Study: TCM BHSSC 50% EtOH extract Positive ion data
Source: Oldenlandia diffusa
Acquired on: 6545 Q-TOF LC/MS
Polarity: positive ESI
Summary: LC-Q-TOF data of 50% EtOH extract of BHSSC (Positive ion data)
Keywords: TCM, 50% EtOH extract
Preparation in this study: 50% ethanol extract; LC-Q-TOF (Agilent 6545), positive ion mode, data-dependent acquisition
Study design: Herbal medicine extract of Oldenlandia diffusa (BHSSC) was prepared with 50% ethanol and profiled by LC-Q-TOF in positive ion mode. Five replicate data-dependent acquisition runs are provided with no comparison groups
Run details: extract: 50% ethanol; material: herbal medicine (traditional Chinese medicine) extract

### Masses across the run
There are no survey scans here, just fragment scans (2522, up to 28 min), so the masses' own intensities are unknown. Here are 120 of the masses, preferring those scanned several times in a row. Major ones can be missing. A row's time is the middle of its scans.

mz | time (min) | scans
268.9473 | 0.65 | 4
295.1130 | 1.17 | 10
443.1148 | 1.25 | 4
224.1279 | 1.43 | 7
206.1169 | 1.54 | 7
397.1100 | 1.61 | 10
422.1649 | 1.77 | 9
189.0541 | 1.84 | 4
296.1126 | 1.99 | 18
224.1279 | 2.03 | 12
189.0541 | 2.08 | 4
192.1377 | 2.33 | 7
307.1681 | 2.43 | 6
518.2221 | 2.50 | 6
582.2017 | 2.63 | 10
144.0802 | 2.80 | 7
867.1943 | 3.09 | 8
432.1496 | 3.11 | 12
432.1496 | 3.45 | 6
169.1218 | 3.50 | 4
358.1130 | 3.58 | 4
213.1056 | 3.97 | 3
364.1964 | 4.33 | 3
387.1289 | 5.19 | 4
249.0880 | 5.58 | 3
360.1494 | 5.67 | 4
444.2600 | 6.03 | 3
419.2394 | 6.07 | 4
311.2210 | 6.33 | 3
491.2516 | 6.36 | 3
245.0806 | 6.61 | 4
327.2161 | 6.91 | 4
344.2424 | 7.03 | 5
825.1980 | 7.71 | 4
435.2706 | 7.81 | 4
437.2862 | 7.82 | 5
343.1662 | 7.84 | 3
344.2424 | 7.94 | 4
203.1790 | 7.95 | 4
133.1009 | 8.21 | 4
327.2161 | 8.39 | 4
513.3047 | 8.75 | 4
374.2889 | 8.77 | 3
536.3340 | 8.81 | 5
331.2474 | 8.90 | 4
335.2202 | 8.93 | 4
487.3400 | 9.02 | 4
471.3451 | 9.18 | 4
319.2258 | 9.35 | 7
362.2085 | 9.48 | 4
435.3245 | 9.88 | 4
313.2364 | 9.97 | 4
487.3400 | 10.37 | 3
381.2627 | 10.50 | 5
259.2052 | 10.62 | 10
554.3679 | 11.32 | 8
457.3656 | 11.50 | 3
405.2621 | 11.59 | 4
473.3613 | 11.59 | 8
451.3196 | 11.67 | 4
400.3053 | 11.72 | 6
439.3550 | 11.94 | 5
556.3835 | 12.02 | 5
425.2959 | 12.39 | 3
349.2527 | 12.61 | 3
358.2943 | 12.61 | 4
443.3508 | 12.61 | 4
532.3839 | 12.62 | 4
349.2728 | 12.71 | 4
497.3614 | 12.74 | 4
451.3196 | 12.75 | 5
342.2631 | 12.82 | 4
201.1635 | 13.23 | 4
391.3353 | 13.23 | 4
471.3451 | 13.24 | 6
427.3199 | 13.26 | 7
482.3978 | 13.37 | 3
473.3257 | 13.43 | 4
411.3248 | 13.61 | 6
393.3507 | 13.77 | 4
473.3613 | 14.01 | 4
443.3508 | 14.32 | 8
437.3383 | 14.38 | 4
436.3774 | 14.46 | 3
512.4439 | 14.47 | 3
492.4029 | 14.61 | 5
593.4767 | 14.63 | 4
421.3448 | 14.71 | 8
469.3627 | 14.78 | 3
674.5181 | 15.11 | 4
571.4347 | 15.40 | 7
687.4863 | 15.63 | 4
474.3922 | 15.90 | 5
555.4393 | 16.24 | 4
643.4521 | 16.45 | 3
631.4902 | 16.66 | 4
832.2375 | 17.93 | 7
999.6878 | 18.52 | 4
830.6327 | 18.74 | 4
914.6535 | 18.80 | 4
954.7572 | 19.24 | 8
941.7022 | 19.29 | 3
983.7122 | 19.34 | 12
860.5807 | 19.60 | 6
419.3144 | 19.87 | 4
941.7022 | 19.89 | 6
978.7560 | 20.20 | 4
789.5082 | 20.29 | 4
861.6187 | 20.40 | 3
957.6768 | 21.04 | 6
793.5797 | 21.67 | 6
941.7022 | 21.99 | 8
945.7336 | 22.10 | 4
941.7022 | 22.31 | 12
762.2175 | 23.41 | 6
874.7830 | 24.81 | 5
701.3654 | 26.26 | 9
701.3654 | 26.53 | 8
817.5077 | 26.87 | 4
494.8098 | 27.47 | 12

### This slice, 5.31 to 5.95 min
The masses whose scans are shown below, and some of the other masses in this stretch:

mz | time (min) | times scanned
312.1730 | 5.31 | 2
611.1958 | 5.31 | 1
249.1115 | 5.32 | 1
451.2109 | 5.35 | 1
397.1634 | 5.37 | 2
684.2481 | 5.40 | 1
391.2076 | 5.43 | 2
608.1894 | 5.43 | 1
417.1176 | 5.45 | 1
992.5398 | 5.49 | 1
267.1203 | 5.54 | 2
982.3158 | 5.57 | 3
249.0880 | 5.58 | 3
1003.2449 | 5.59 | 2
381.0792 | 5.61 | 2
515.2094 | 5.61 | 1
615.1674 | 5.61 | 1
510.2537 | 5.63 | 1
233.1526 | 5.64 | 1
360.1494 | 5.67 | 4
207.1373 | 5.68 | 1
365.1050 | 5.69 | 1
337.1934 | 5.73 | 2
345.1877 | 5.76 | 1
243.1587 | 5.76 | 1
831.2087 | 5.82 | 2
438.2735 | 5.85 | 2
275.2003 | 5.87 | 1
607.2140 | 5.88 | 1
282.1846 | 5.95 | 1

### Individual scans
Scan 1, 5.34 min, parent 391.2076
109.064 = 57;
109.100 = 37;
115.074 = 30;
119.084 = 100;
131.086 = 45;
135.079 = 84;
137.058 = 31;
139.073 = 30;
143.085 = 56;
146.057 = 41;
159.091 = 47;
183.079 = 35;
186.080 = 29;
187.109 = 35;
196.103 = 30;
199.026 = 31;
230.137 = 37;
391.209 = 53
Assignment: Small ions: 131.086 C10H11+.

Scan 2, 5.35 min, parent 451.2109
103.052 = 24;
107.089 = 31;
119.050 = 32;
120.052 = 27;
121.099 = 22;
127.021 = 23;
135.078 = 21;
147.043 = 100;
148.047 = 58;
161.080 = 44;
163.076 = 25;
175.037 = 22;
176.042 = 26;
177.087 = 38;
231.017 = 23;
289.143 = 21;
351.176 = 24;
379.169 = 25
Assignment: Unknown.

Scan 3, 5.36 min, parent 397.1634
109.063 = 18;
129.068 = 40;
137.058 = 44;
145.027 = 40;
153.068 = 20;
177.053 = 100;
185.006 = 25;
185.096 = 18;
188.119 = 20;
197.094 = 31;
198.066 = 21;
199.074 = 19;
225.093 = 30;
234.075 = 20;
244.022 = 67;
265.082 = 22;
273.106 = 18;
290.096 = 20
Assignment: Best ion formula, uncertain: C23H25O6+. Estimated probability 0.54.
Possible structures for C23H24O6 [M+H]+ (probability): COc1cc(C=CC(=O)C(C)(C)C(=O)C=Cc2ccc(O)c(OC)c2)ccc1O, p=0.10; C=CCOc1cc(OC)c(C(=O)C=Cc2ccc(O)c(OC)c2)c(OCC=C)c1, p=0.03; none of these, p=0.87
Fragment ions: 199.074 = C13H11O2+; 197.094 = C14H13O+; 185.096 = C13H13O+; 185.006 = C7H5O6+; 177.053 = C10H9O3+; 153.068 = C12H9+; 145.027 = C9H5O2+; 137.058 = C8H9O2+; 129.068 = C10H9+; 109.063 = C7H9O+

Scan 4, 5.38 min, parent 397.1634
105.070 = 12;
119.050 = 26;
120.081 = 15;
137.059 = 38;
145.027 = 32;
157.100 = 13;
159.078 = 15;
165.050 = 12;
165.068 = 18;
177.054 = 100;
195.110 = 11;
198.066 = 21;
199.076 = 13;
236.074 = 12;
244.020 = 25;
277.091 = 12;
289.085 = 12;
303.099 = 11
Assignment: Small ions: 120.081 C8H10N+, 105.070 C8H9+.

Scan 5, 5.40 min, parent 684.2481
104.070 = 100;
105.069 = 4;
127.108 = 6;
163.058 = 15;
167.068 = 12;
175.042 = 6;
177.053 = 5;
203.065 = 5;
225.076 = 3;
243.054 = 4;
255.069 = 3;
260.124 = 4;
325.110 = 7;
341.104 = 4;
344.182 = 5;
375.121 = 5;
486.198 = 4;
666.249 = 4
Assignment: Small ions: 104.070 C4H10NO2+. Ranked ion formulas (unconfirmed): C29H43NNaO16+, score 0.08.

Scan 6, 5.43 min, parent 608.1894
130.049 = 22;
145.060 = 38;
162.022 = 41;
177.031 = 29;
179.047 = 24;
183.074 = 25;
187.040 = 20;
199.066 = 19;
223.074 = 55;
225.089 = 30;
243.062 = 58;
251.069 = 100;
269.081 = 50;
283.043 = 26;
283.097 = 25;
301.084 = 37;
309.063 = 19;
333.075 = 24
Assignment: Small ions: 130.049 C5H8NO3+.

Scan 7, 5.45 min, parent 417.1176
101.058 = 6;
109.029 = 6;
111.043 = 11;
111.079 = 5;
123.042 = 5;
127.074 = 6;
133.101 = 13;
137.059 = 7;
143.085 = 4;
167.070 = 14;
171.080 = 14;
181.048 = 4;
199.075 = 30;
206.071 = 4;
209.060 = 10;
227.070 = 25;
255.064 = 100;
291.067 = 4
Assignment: [M+H]+ of C21H20O9; probably Daidzin, O=c1c(-c2ccc(O)cc2)coc2cc(OC3OC(CO)C(O)C(O)C3O)ccc12 or a near isomer. Estimated probability 0.80.
Possible structures for C21H20O9 [M+H]+ (probability): Daidzin, O=c1c(-c2ccc(O)cc2)coc2cc(OC3OC(CO)C(O)C(O)C3O)ccc12, p=0.29; none of these, p=0.71
Fragment ions: 255.064 = C15H11O4+; 227.070 = C14H11O3+; 209.060 = C14H9O2+; 199.075 = C13H11O2+; 181.048 = C9H9O4+; 171.080 = C12H11O+; 167.070 = C9H11O3+; 143.085 = C11H11+; 137.059 = C8H9O2+; 127.074 = C7H11O2+; 123.042 = C7H7O2+; 111.079 = C7H11O+; 111.043 = C6H7O2+; 109.029 = C6H5O2+; 101.058 = C5H9O2+

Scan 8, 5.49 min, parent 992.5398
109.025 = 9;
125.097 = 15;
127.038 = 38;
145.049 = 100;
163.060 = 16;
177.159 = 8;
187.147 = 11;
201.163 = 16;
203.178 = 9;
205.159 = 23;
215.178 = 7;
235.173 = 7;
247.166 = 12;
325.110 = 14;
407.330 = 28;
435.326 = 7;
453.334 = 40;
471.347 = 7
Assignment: Likely formula C48H78O20 ([M+NH4]+, ion C48H82NO20+). Estimated probability 0.78. Likely class: Prenol lipids.
Fragment ions: 471.347 = C30H47O4+; 453.334 = C30H45O3+; 435.326 = C30H43O2+; 407.330 = C29H43O+; 325.110 = C12H21O10+; 247.166 = C16H23O2+; 215.178 = C16H23+; 205.159 = C14H21O+; 203.178 = C15H23+; 201.163 = C15H21+; 187.147 = C14H19+; 163.060 = C6H11O5+; 145.049 = C6H9O4+; 127.038 = C6H7O3+; 125.097 = C8H13O+

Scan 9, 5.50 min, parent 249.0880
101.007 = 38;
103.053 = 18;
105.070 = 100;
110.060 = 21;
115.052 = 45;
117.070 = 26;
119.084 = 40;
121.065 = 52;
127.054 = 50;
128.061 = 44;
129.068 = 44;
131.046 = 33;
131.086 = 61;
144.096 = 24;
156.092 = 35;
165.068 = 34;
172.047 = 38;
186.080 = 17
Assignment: Small ions: 127.054 C10H7+, 117.070 C9H9+, 105.070 C8H9+. Ranked ion formulas (unconfirmed): C12H13N2O4+, score 0.19.

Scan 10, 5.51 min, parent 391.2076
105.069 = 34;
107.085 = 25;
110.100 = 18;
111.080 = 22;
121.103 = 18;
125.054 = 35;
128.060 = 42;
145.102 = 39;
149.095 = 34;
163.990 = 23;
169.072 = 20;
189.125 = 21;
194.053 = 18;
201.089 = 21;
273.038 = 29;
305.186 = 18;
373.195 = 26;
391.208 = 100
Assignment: Losses from the precursor: H2O to 373.195. Small ions: 145.102 C11H13+.

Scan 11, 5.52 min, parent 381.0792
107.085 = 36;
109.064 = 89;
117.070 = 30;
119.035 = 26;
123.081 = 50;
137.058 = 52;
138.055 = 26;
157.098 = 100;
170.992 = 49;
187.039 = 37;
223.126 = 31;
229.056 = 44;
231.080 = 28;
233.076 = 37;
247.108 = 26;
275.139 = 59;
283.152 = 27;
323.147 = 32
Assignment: Best ion formula, uncertain: C12H22KO11+. Another ion of the same compound would help confirm this. Estimated probability 0.77.
Fragment ions: 233.076 = C8H18KO5+; 229.056 = C6H13O9+; 187.039 = C11H7O3+; 137.058 = C8H9O2+; 123.081 = C8H11O+; 119.035 = C4H7O4+; 117.070 = C9H9+; 109.064 = C7H9O+; 107.085 = C8H11+

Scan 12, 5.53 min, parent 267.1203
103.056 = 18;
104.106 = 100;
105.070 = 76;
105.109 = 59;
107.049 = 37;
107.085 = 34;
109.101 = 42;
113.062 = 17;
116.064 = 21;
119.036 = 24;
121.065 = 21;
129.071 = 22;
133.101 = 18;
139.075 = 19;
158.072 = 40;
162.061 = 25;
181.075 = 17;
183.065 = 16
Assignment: Best ion formula, uncertain: C14H19O5+. The call may need more than this one scan.

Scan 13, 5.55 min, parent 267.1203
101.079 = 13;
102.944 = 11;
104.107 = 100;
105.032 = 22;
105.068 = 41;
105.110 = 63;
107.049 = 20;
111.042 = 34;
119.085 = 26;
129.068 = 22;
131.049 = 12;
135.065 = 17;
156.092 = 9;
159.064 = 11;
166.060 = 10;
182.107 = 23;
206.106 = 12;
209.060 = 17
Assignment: Losses from the precursor: C6H10O5 to 105.068. Small ions: 104.107 C5H14NO+.

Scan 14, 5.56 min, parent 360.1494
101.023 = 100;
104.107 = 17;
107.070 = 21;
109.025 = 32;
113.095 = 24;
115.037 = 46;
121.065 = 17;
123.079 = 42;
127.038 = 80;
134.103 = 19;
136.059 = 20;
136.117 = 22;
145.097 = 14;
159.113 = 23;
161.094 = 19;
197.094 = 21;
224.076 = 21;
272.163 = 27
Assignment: Best ion formula, uncertain: C12H26NO11+. Estimated probability 0.84.
Fragment ions: 224.076 = C7H14NO7+; 161.094 = C11H13O+; 136.059 = C4H10NO4+; 127.038 = C6H7O3+; 121.065 = C8H9O+; 113.095 = C7H13O+; 107.070 = C4H11O3+; 104.107 = C5H14NO+; 101.023 = C4H5O3+

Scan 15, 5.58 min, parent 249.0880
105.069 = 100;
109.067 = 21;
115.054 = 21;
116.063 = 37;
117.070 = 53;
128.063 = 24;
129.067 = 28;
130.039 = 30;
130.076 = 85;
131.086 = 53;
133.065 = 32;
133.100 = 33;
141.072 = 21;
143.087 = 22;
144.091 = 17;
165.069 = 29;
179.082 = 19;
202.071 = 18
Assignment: Best ion formula, uncertain: C12H18KO3+. Another ion of the same compound would help confirm this. Estimated probability 0.66.
Fragment ions: 179.082 = C9H16KO+ (loss of C3H2O2); 133.065 = C9H9O+; 131.086 = C10H11+; 117.070 = C9H9+; 115.054 = C9H7+; 105.069 = C8H9+

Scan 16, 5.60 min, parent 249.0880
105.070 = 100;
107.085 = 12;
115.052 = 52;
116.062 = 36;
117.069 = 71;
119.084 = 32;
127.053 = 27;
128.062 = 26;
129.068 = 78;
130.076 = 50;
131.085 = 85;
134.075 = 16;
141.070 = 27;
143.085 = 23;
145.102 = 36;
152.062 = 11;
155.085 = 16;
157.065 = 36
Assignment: Small ions: 155.085 C12H11+, 141.070 C11H9+, 131.085 C10H11+, 105.070 C8H9+. Ranked ion formulas (unconfirmed): C12H13N2O4+, score 0.19; C15H14NaO2+, score 0.10.

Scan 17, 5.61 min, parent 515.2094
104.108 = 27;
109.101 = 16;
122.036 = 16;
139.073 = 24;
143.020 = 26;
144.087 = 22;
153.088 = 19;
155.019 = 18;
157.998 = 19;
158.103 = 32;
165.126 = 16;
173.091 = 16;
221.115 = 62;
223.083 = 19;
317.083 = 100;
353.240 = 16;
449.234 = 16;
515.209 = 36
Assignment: Best ion formula, uncertain: C22H36NaO12+. Another ion of the same compound would help confirm this. Estimated probability 0.79.
Fragment ions: 515.209 = C22H36NaO12+ (precursor); 153.088 = C7H14NaO2+; 139.073 = C6H12NaO2+; 109.101 = C8H13+

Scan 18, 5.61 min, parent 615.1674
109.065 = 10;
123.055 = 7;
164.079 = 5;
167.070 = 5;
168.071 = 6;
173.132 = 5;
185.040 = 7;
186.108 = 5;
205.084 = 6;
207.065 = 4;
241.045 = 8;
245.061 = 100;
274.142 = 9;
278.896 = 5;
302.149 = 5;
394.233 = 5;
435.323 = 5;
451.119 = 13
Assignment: Best ion formula, uncertain: C28H32NaO14+. Estimated probability 0.57.
Fragment ions: 245.061 = C8H14NaO7+; 241.045 = C12H10NaO4+; 207.065 = C11H11O4+; 185.040 = C6H10NaO5+; 173.132 = C13H17+; 167.070 = C9H11O3+; 109.065 = C7H9O+

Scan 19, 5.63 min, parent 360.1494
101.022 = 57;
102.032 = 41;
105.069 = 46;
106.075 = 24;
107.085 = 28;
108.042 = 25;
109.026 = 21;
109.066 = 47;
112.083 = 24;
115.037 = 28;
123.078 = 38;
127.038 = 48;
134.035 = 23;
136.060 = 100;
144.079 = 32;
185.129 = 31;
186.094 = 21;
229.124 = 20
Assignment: Best ion formula, uncertain: C12H26NO11+. This scan alone may not settle the call. Estimated probability 0.82.
Fragment ions: 144.079 = C10H10N+; 136.060 = C4H10NO4+; 127.038 = C6H7O3+; 109.066 = C7H9O+; 107.085 = C8H11+; 105.069 = C8H9+; 101.022 = C4H5O3+

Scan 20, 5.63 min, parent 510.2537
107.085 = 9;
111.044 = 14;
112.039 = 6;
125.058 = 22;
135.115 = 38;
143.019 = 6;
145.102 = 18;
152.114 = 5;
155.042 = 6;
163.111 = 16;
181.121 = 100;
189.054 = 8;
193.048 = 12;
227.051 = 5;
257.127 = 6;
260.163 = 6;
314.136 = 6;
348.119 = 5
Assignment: Best ion formula, uncertain: C22H40NO12+. Estimated probability 0.81.
Fragment ions: 260.163 = C16H22NO2+; 193.048 = C10H9O4+; 189.054 = C11H9O3+; 181.121 = C11H17O2+; 163.111 = C11H15O+; 145.102 = C11H13+; 135.115 = C10H15+; 125.058 = C7H9O2+; 111.044 = C6H7O2+; 107.085 = C8H11+

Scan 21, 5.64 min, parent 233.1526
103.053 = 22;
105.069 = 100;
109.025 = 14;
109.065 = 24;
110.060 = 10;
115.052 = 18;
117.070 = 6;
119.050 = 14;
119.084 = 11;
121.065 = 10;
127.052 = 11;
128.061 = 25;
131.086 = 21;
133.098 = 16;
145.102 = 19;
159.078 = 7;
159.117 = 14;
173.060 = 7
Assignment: [M+H]+ of C15H20O2; best candidate, uncertain: Helenine, C=C1C(=O)OC2CC3(C)CCCC(C)C3=CC12. Estimated probability 0.50. Likely class: Prenol lipids.
Possible structures for C15H20O2 [M+H]+ (probability): Helenine, C=C1C(=O)OC2CC3(C)CCCC(C)C3=CC12, p=0.50; none of these, p=0.50
Fragment ions: 159.117 = C12H15+ (loss of C3H6O2); 145.102 = C11H13+ (loss of C4H8O2); 131.086 = C10H11+; 127.052 = C10H7+; 121.065 = C8H9O+; 119.084 = C9H11+; 119.050 = C8H7O+; 117.070 = C9H9+; 109.065 = C7H9O+; 105.069 = C8H9+; 103.053 = C8H7+

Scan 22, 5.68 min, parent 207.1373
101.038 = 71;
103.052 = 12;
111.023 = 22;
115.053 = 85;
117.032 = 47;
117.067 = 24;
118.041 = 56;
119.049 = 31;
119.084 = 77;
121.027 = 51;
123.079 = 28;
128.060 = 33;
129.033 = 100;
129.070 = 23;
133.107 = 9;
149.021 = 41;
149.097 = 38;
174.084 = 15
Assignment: Best ion formula, uncertain: C13H19O2+.

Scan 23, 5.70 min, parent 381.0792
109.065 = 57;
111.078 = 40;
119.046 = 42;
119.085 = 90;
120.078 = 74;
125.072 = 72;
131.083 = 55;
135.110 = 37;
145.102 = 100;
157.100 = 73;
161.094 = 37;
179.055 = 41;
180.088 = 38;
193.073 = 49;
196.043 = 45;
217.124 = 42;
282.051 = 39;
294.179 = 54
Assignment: Small ions: 145.102 C11H13+, 119.085 C9H11+.

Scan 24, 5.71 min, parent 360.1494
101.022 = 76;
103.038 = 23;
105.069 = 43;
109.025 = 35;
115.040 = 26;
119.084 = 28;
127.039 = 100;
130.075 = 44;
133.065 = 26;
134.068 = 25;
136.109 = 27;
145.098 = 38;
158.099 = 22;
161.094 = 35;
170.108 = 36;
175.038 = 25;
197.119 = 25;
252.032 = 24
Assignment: Best ion formula, uncertain: C12H26NO11+. This scan alone may not settle the call. Estimated probability 0.81.
Fragment ions: 175.038 = C10H7O3+; 133.065 = C9H9O+; 127.039 = C6H7O3+; 119.084 = C9H11+; 115.040 = C5H7O3+; 105.069 = C8H9+; 103.038 = C4H7O3+; 101.022 = C4H5O3+

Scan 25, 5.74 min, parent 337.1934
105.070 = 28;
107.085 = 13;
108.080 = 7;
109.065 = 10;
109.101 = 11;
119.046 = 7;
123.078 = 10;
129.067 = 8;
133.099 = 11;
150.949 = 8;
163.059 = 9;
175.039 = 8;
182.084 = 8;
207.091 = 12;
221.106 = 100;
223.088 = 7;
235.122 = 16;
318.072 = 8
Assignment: Small ions: 109.101 C8H13+, 109.065 C7H9O+, 105.070 C8H9+.

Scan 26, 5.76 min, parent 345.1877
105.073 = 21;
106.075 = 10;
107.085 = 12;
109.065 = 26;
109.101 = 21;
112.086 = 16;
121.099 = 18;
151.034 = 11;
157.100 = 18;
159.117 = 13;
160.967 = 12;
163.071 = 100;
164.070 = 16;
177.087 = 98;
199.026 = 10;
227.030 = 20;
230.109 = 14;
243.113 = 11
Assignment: Small ions: 159.117 C12H15+, 109.101 C8H13+.

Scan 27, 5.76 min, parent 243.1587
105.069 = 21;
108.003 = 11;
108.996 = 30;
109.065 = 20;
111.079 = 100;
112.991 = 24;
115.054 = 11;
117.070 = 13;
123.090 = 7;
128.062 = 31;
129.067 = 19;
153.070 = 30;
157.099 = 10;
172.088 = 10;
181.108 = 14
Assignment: Ranked ion formulas (unconfirmed): C13H23O4+, score 0.45.

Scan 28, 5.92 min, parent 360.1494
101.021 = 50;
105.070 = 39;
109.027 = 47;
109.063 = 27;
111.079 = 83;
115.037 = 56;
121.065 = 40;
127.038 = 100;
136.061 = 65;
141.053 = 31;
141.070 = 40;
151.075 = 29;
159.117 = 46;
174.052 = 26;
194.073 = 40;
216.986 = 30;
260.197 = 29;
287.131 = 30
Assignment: Small ions: 159.117 C12H15+, 141.070 C11H9+, 105.070 C8H9+.

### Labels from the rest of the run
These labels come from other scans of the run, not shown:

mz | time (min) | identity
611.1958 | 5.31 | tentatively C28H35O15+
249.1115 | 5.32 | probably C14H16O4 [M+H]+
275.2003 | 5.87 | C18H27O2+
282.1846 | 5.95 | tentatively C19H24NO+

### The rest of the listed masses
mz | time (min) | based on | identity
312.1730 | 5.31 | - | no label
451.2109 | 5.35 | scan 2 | no label
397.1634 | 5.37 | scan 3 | tentatively C23H25O6+
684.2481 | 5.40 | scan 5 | no label
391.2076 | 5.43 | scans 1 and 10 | no label
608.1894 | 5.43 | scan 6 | no label
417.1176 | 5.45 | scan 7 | likely Daidzin or an isomer, C21H20O9 [M+H]+
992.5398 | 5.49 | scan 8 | probably C48H78O20 [M+NH4]+
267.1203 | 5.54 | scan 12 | tentatively C14H19O5+
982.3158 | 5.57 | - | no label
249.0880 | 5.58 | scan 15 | tentatively C12H18KO3+
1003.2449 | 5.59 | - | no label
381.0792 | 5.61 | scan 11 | tentatively C12H22KO11+
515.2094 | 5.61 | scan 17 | tentatively C22H36NaO12+
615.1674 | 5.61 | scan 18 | tentatively C28H32NaO14+
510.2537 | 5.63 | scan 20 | tentatively C22H40NO12+
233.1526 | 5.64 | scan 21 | tentatively Helenine, C15H20O2 [M+H]+
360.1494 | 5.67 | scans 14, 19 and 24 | tentatively C12H26NO11+
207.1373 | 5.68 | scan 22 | tentatively C13H19O2+
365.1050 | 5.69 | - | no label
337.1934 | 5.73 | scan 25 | no label
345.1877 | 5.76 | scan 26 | no label
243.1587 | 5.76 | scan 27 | no label
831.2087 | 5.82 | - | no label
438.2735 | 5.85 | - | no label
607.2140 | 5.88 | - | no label